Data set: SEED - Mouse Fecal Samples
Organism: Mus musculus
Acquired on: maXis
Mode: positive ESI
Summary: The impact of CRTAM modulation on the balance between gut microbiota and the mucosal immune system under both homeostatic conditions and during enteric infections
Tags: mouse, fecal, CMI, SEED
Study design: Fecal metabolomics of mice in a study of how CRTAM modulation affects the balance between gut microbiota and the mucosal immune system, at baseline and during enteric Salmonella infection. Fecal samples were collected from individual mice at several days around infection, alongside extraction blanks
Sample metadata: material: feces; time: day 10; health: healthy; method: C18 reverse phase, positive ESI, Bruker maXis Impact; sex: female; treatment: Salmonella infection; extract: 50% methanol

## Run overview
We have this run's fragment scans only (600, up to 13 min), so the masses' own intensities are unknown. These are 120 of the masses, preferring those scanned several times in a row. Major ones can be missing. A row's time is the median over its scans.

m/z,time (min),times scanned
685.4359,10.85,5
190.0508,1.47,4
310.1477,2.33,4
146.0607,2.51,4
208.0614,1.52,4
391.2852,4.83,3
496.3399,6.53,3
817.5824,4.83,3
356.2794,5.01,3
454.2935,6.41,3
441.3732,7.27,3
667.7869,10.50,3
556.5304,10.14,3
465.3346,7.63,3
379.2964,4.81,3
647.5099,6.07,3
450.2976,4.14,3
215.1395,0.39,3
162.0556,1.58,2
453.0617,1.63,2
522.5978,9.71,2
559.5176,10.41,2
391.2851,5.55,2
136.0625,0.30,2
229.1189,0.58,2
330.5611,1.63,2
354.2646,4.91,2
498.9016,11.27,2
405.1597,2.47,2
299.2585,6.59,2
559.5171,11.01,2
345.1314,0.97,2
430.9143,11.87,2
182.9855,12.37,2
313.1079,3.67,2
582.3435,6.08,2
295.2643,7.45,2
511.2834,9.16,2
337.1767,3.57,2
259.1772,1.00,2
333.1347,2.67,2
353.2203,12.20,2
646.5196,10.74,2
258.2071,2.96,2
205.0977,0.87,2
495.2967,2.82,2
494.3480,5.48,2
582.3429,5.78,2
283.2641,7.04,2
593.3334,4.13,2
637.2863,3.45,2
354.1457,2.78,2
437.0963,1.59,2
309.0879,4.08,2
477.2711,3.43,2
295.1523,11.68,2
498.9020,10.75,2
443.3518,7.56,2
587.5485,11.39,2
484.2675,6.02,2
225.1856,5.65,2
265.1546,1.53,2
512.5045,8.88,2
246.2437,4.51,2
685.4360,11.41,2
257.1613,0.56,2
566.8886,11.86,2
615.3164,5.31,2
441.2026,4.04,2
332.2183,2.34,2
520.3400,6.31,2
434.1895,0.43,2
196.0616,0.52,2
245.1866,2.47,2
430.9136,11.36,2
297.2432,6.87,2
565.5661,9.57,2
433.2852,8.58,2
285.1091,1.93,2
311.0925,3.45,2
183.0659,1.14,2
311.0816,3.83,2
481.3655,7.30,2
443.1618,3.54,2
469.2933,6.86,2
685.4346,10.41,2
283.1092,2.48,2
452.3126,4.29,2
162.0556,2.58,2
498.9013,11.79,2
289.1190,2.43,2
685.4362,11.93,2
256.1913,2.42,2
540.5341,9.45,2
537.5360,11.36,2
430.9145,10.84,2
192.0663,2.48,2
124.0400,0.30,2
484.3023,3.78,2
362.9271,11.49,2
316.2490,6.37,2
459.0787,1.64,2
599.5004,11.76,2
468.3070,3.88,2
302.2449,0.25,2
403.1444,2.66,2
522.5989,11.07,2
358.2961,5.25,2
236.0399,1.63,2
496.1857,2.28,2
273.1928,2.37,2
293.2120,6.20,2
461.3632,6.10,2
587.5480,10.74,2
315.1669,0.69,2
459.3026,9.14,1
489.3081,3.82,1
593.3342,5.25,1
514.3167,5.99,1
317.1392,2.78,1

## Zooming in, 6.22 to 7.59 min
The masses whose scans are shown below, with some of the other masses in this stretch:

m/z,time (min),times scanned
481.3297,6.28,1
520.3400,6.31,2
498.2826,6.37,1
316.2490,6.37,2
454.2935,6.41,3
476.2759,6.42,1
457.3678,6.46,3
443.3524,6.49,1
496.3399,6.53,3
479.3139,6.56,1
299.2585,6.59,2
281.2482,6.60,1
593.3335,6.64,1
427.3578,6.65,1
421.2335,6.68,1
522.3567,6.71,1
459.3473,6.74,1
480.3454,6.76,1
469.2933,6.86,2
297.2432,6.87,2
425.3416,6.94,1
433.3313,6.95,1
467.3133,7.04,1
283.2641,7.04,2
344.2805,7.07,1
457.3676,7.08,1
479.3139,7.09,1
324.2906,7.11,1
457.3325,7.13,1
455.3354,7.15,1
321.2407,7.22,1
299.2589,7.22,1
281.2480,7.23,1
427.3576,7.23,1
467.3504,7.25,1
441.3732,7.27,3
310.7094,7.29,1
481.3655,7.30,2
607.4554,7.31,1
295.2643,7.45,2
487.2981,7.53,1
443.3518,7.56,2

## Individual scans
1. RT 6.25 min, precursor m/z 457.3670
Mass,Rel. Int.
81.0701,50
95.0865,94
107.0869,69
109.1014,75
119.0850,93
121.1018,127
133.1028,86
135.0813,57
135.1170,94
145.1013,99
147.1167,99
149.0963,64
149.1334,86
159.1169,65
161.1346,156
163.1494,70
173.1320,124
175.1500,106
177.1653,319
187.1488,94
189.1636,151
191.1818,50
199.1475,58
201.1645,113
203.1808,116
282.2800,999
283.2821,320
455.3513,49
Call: Ion C30H49O3+, likely [M+H]+ of C30H48O3; structure open. Much of the strong signal is not assigned to this ion.

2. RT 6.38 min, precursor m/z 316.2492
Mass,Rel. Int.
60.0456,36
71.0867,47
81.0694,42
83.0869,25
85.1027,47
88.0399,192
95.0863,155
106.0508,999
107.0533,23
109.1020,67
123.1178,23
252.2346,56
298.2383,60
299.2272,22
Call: C17H33NO4, [M+H]+, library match (level 2). SMILES C(CC)CCCCCCCCCCC(=O)NC(CO)C(=O)O Branching and double-bond position are not determined by this spectrum.
Peaks:
81.0694: C6H9+
88.0399: C3H6NO2+
95.0863: C7H11+
106.0508: C3H8NO3+
109.1020: C8H13+
123.1178: C9H15+ (C8H19NO4 lost)
252.2346: C16H30NO+ (CH2O2 + H2O lost)
298.2383: C17H32NO3+ (H2O lost)

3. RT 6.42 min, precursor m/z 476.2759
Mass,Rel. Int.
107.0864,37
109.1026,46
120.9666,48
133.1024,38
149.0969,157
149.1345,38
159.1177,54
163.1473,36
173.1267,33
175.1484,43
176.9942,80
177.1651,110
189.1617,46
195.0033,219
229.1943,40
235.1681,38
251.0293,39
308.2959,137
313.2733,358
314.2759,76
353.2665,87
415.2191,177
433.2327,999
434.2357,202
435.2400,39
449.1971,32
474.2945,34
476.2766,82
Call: A weak lead: LPE 16:0, C21H44NO7P, [M+Na]+. (p = 0.64).
Peaks:
109.1026: C8H13+
149.0969: C10H13O+
159.1177: C12H15+
175.1484: C13H19+
177.1651: C13H21+
195.0033: C3H9NaO6P+
308.2959: C20H38NO+
353.2665: C19H38NaO4+ (C2H6NO3P lost)
433.2327: C19H39NaO7P+ (C2H5N lost)
476.2766: C21H44NNaO7P+ precursor

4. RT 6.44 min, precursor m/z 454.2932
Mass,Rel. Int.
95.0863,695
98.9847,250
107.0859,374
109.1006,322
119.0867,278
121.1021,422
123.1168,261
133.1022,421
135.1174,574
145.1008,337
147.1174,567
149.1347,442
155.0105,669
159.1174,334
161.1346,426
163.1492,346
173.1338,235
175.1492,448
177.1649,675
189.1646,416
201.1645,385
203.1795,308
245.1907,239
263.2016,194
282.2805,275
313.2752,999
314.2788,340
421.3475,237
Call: Comes out with scan 3, and together they fit one molecule, C21H44NO7P, as [M+Na]+ there and [M+H]+ here. LPE 16:0, C21H44NO7P, [M+H]+; lysophosphatidylethanolamine by its class-specific fragments. The spectrum gives chain length, not branching or attachment site.
Peaks:
95.0863: C7H11+
98.9847: H4O4P+
107.0859: C8H11+
119.0867: C9H11+
121.1021: C9H13+
123.1168: C9H15+
133.1022: C10H13+
135.1174: C10H15+
147.1174: C11H15+
155.0105: C3H8O5P+
159.1174: C12H15+
163.1492: C12H19+
173.1338: C13H17+
175.1492: C13H19+
177.1649: C13H21+
189.1646: C14H21+
201.1645: C15H21+
203.1795: C15H23+
245.1907: C17H25O+
282.2805: C18H36NO+ (C3H9O6P lost)
313.2752: C19H37O3+ (C2H8NO4P lost)

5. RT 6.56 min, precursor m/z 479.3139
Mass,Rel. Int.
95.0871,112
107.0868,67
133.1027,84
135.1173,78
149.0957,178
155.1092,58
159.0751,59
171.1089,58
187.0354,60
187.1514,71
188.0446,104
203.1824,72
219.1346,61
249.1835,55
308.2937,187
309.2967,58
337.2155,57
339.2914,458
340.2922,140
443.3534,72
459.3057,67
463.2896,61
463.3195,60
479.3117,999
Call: Fragments with one fitting formula: 135.1173 C10H15+, 107.0868 C8H11+.

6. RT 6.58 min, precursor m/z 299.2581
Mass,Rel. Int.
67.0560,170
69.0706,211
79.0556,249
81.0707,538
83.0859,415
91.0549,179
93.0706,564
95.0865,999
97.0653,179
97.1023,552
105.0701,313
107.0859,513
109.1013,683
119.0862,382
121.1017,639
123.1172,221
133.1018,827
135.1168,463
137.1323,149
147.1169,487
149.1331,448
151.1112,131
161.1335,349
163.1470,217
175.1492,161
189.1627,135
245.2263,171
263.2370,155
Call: A weak lead: FA 18:1;O, C18H34O3, [M+H]+. (p = 0.51).
Peaks:
69.0706: C5H9+
81.0707: C6H9+
83.0859: C6H11+
91.0549: C7H7+
93.0706: C7H9+
95.0865: C7H11+
97.0653: C6H9O+
97.1023: C7H13+
105.0701: C8H9+
107.0859: C8H11+
109.1013: C8H13+ (C10H22O3 lost)
119.0862: C9H11+
121.1017: C9H13+
123.1172: C9H15+ (C9H20O3 lost)
133.1018: C10H13+
135.1168: C10H15+
137.1323: C10H17+ (C8H18O3 lost)
147.1169: C11H15+
149.1331: C11H17+
161.1335: C12H17+
245.2263: C18H29+ (3 H2O lost)
263.2370: C18H31O+ (2 H2O lost)

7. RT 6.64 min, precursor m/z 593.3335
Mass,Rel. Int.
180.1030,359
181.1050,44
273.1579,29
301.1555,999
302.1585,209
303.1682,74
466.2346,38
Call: Ion C33H45N4O6+, likely [M+H]+ of C33H44N4O6; structure open. (p = 0.99). Likely class: Tetrapyrroles and derivatives.
Possible structures for C33H44N4O6 [M+H]+ (probability):
Urobilinogen, CCC1=C(C)C(Cc2[nH]c(Cc3[nH]c(CC4NC(=O)C(C)=C4CC)c(C)c3CCC(=O)O)c(CCC(=O)O)c2C)NC1=O 45%
not listed 55%
Peaks:
180.1030: C10H14NO2+
301.1555: C17H21N2O3+
303.1682: C12H23N4O5+

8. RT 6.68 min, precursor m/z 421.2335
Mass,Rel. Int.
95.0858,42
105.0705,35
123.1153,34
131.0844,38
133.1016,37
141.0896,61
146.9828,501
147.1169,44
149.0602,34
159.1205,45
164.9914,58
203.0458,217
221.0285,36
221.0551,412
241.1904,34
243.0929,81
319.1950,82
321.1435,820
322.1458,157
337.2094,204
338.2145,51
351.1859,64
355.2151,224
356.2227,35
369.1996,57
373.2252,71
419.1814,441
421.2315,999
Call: Fragments with one fitting formula: 147.1169 C11H15+, 95.0858 C7H11+.

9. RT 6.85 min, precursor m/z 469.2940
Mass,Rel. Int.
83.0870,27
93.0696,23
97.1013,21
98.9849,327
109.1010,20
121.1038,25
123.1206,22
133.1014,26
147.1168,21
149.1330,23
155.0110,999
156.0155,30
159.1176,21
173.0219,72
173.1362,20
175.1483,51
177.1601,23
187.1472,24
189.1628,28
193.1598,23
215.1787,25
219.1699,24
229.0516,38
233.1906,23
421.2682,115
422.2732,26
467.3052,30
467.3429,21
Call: A weak lead: LPG O-16:1, C22H45O8P, [M+H]+. (p = 0.66).
Peaks:
98.9849: H4O4P+
155.0110: C3H8O5P+
173.0219: C3H10O6P+
175.1483: C13H19+

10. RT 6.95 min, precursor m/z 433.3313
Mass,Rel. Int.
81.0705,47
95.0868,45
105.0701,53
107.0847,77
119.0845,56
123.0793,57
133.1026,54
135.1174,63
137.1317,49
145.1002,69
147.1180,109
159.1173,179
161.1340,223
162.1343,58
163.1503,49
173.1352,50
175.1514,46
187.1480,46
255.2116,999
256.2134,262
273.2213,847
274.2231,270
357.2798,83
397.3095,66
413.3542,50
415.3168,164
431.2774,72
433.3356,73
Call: [M+H]+ of C27H44O4; a weak lead is Barbourgenin, CC1C2C(CC3C4CCC5CC(O)CCC5(C)C4CCC32C)OC12CCC(CO)CO2 or something close to it. (p = 0.50).
Peaks:
81.0705: C6H9+
95.0868: C7H11+
105.0701: C8H9+
133.1026: C10H13+
135.1174: C10H15+
147.1180: C11H15+
159.1173: C12H15+
161.1340: C12H17+
255.2116: C19H27+ (C8H18O4 lost)
273.2213: C19H29O+ (C8H16O3 lost)
357.2798: C24H37O2+ (C3H8O2 lost)
433.3356: C27H45O4+ precursor

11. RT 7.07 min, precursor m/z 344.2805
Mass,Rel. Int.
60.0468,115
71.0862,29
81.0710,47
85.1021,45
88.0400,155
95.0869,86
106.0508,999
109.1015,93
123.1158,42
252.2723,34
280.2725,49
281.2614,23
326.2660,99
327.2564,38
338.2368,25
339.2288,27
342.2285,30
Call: Ion formula probably C19H38NO4+. This spectrum alone may not be enough to confirm it. (p = 0.56).
Peaks:
81.0710: C6H9+
85.1021: C6H13+
95.0869: C7H11+
109.1015: C8H13+

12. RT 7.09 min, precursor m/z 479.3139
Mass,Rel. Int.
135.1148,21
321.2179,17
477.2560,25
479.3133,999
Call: Composition C29H44NaO4+; not identified further. Another ion of the same compound would help confirm this.

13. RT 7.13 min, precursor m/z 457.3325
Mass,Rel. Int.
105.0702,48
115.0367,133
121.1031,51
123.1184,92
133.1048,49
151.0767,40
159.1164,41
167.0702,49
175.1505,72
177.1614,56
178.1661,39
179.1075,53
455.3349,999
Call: Composition C29H45O4+; not identified further. This scan alone may not settle the call. Much of the strong signal is not assigned to this ion.

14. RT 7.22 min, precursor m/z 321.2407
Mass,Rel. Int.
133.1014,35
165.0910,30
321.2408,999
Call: Tentatively 10-Oxooctadecanoic acid, CCCCCCCCC(=O)CCCCCCCCC(=O)O (C18H34O3, [M+Na]+). Another ion of the same compound would help confirm this. (p = 0.59).
Peaks:
133.1014: C10H13+
321.2408: C18H34NaO3+ precursor

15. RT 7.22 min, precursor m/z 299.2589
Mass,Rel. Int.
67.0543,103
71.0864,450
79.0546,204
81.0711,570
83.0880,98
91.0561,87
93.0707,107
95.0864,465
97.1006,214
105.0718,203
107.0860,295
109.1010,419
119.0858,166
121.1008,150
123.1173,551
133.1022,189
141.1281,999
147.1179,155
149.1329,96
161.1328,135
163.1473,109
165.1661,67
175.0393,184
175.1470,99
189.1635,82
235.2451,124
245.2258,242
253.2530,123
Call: Appears at about the same time as scan 14, and the two masses fit one molecule, C18H34O3, as [M+Na]+ there and [M+H]+ here. Tentatively 10-Oxooctadecanoic acid, CCCCCCCCC(=O)CCCCCCCCC(=O)O (C18H34O3, [M+H]+). (p = 0.65). Likely class: Fatty Acyls.
Possible structures for C18H34O3 [M+H]+ (probability):
10-Oxooctadecanoic acid, CCCCCCCCC(=O)CCCCCCCCC(=O)O 65%
not listed 35%
Peaks:
67.0543: C5H7+
71.0864: C5H11+
79.0546: C6H7+
81.0711: C6H9+
93.0707: C7H9+
95.0864: C7H11+
107.0860: C8H11+
109.1010: C8H13+ (C10H22O3 lost)
119.0858: C9H11+
121.1008: C9H13+
123.1173: C9H15+ (C9H20O3 lost)
133.1022: C10H13+
141.1281: C9H17O+ (C9H18O2 lost)
147.1179: C11H15+
149.1329: C11H17+
161.1328: C12H17+
253.2530: C17H33O+ (CH2O2 lost)

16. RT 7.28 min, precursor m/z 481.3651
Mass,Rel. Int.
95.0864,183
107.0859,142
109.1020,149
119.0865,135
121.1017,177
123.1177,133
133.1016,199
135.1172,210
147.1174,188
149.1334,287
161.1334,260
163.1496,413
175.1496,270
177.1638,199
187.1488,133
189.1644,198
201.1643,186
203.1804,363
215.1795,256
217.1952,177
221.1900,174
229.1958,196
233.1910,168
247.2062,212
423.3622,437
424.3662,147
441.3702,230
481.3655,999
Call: Ion C30H50NaO3+, likely [M+Na]+ of C30H50O3; structure open. (p = 0.87).
Peaks:
95.0864: C7H11+
107.0859: C8H11+
109.1020: C8H13+
119.0865: C9H11+
121.1017: C9H13+
123.1177: C9H15+
133.1016: C10H13+
135.1172: C10H15+
147.1174: C11H15+
149.1334: C11H17+
161.1334: C12H17+
163.1496: C12H19+
175.1496: C13H19+
177.1638: C13H21+
187.1488: C14H19+
189.1644: C14H21+
201.1643: C15H21+
203.1804: C15H23+
215.1795: C16H23+
217.1952: C16H25+
221.1900: C15H25O+
229.1958: C17H25+
233.1910: C16H25O+
247.2062: C17H27O+
481.3655: C30H50NaO3+ precursor

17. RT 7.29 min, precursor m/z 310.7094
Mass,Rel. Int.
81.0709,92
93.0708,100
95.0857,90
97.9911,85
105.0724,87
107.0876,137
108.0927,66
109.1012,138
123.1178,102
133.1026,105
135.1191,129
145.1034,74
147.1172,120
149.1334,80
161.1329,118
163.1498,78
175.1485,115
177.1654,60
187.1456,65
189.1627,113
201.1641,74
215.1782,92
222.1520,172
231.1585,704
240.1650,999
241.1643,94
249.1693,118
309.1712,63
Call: Fragments with one fitting formula: 109.1012 C8H13+, 95.0857 C7H11+, 93.0708 C7H9+, 81.0709 C6H9+.

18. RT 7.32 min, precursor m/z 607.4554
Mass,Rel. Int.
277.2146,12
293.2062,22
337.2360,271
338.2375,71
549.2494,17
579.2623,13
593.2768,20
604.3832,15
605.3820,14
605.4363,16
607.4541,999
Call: Ion formula probably C34H64NaO7+. This scan alone may not settle the call. (p = 0.70).
Peaks:
277.2146: C16H30NaO2+
337.2360: C18H34NaO4+
607.4541: C34H64NaO7+ precursor

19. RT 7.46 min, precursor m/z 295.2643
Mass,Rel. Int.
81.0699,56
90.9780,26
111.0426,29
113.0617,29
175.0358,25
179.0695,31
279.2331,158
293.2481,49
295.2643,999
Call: Ion C19H35O2+, likely [M+H]+ of C19H34O2; structure open. (p = 0.76).
Peaks:
81.0699: C6H9+
279.2331: C18H31O2+ (CH4 lost)
295.2643: C19H35O2+ precursor

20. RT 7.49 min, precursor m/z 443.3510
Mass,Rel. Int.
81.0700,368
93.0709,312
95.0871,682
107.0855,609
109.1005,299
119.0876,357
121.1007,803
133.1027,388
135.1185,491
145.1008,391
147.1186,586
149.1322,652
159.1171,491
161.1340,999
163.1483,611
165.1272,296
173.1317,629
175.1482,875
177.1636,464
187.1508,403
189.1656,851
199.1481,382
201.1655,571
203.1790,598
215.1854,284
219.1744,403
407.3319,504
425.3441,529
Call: Composition C29H47O3+; not identified further. This scan alone may not settle the call. (p = 0.92).
Possible structures for C29H46O3 [M+H]+ (probability):
CC(=O)C1CCC2(C=O)CCC3(C)C(CCC4C5(C)CCC(O)C(C)(C)C5CCC43C)C12 15%
C=C(C)C1CCC2(C(=O)O)CCC3C(CCC4C3(C)CCC3C(C)(C)C(O)CCC34C)C12 6%
not listed 79%
Peaks:
81.0700: C6H9+
93.0709: C7H9+
107.0855: C8H11+
133.1027: C10H13+
149.1322: C11H17+
159.1171: C12H15+
161.1340: C12H17+
163.1483: C12H19+
165.1272: C11H17O+
175.1482: C13H19+
177.1636: C13H21+
189.1656: C14H21+
199.1481: C15H19+
201.1655: C15H21+
219.1744: C15H23O+
407.3319: C29H43O+ (2 H2O lost)
425.3441: C29H45O2+ (H2O lost)

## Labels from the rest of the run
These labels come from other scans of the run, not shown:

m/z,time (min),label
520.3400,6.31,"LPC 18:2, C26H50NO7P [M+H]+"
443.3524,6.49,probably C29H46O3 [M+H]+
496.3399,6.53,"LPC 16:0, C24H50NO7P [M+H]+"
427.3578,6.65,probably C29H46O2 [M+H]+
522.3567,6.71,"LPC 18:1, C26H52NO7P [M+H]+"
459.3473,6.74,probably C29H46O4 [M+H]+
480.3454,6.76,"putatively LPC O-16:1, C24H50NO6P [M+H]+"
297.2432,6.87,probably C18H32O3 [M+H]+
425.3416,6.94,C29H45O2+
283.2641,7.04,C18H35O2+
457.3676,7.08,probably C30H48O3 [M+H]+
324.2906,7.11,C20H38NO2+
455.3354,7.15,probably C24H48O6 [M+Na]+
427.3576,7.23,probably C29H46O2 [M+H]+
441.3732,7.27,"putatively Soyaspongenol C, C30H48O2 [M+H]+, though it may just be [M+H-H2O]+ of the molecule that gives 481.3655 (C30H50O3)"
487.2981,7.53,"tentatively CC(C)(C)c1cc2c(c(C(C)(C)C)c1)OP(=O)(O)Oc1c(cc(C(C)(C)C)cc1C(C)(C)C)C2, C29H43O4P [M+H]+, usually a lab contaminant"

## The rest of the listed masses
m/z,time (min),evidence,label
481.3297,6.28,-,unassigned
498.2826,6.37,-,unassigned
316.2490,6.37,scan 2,"putatively CCCCCCCCCCCCCC(=O)NC(CO)C(=O)O or an isomer, C17H33NO4 [M+H]+"
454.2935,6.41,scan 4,"LPE 16:0, C21H44NO7P [M+H]+"
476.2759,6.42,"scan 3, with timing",probably [M+Na]+ of the molecule that gives 454.2935 (LPE 16:0)
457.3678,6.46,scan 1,probably C30H48O3 [M+H]+ (the spectrum may be mixed)
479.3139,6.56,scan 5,unassigned
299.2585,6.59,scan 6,"tentatively FA 18:1;O, C18H34O3 [M+H]+"
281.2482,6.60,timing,probably [M+H-H2O]+ of the molecule that gives 299.2585 (tentatively FA 18:1;O)
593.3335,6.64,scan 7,probably C33H44N4O6 [M+H]+
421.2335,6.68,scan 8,unassigned
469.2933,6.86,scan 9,"tentatively LPG O-16:1, C22H45O8P [M+H]+"
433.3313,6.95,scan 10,"tentatively Barbourgenin or an isomer, C27H44O4 [M+H]+"
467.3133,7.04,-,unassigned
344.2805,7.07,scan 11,tentatively C19H38NO4+
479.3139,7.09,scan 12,probably C29H44NaO4+
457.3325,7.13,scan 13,probably C29H45O4+ (the spectrum may be mixed)
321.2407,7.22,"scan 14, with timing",probably [M+Na]+ of the molecule that gives 299.2589 (tentatively 10-Oxooctadecanoic acid)
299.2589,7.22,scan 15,"tentatively 10-Oxooctadecanoic acid, C18H34O3 [M+H]+"
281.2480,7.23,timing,probably [M+H-H2O]+ of the molecule that gives 299.2589 (tentatively 10-Oxooctadecanoic acid)
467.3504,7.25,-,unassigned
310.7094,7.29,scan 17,unassigned
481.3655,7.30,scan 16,probably C30H50O3 [M+Na]+
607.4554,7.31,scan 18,tentatively C34H64NaO7+
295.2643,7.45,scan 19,probably C19H34O2 [M+H]+
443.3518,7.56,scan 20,probably C29H47O3+

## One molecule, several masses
- At 6.41 min, 2 masses probably come from one molecule, LPE 16:0 (C21H44NO7P): 454.2935 [M+H]+ and 476.2759 [M+Na]+.
- At 6.59 min, 2 masses probably come from one molecule, tentatively FA 18:1;O (C18H34O3): 299.2585 [M+H]+ and 281.2482 [M+H-H2O]+.
- At 7.22 min, 3 masses probably come from one molecule, tentatively 10-Oxooctadecanoic acid (C18H34O3): 299.2589 [M+H]+, 321.2407 [M+Na]+ and 281.2480 [M+H-H2O]+.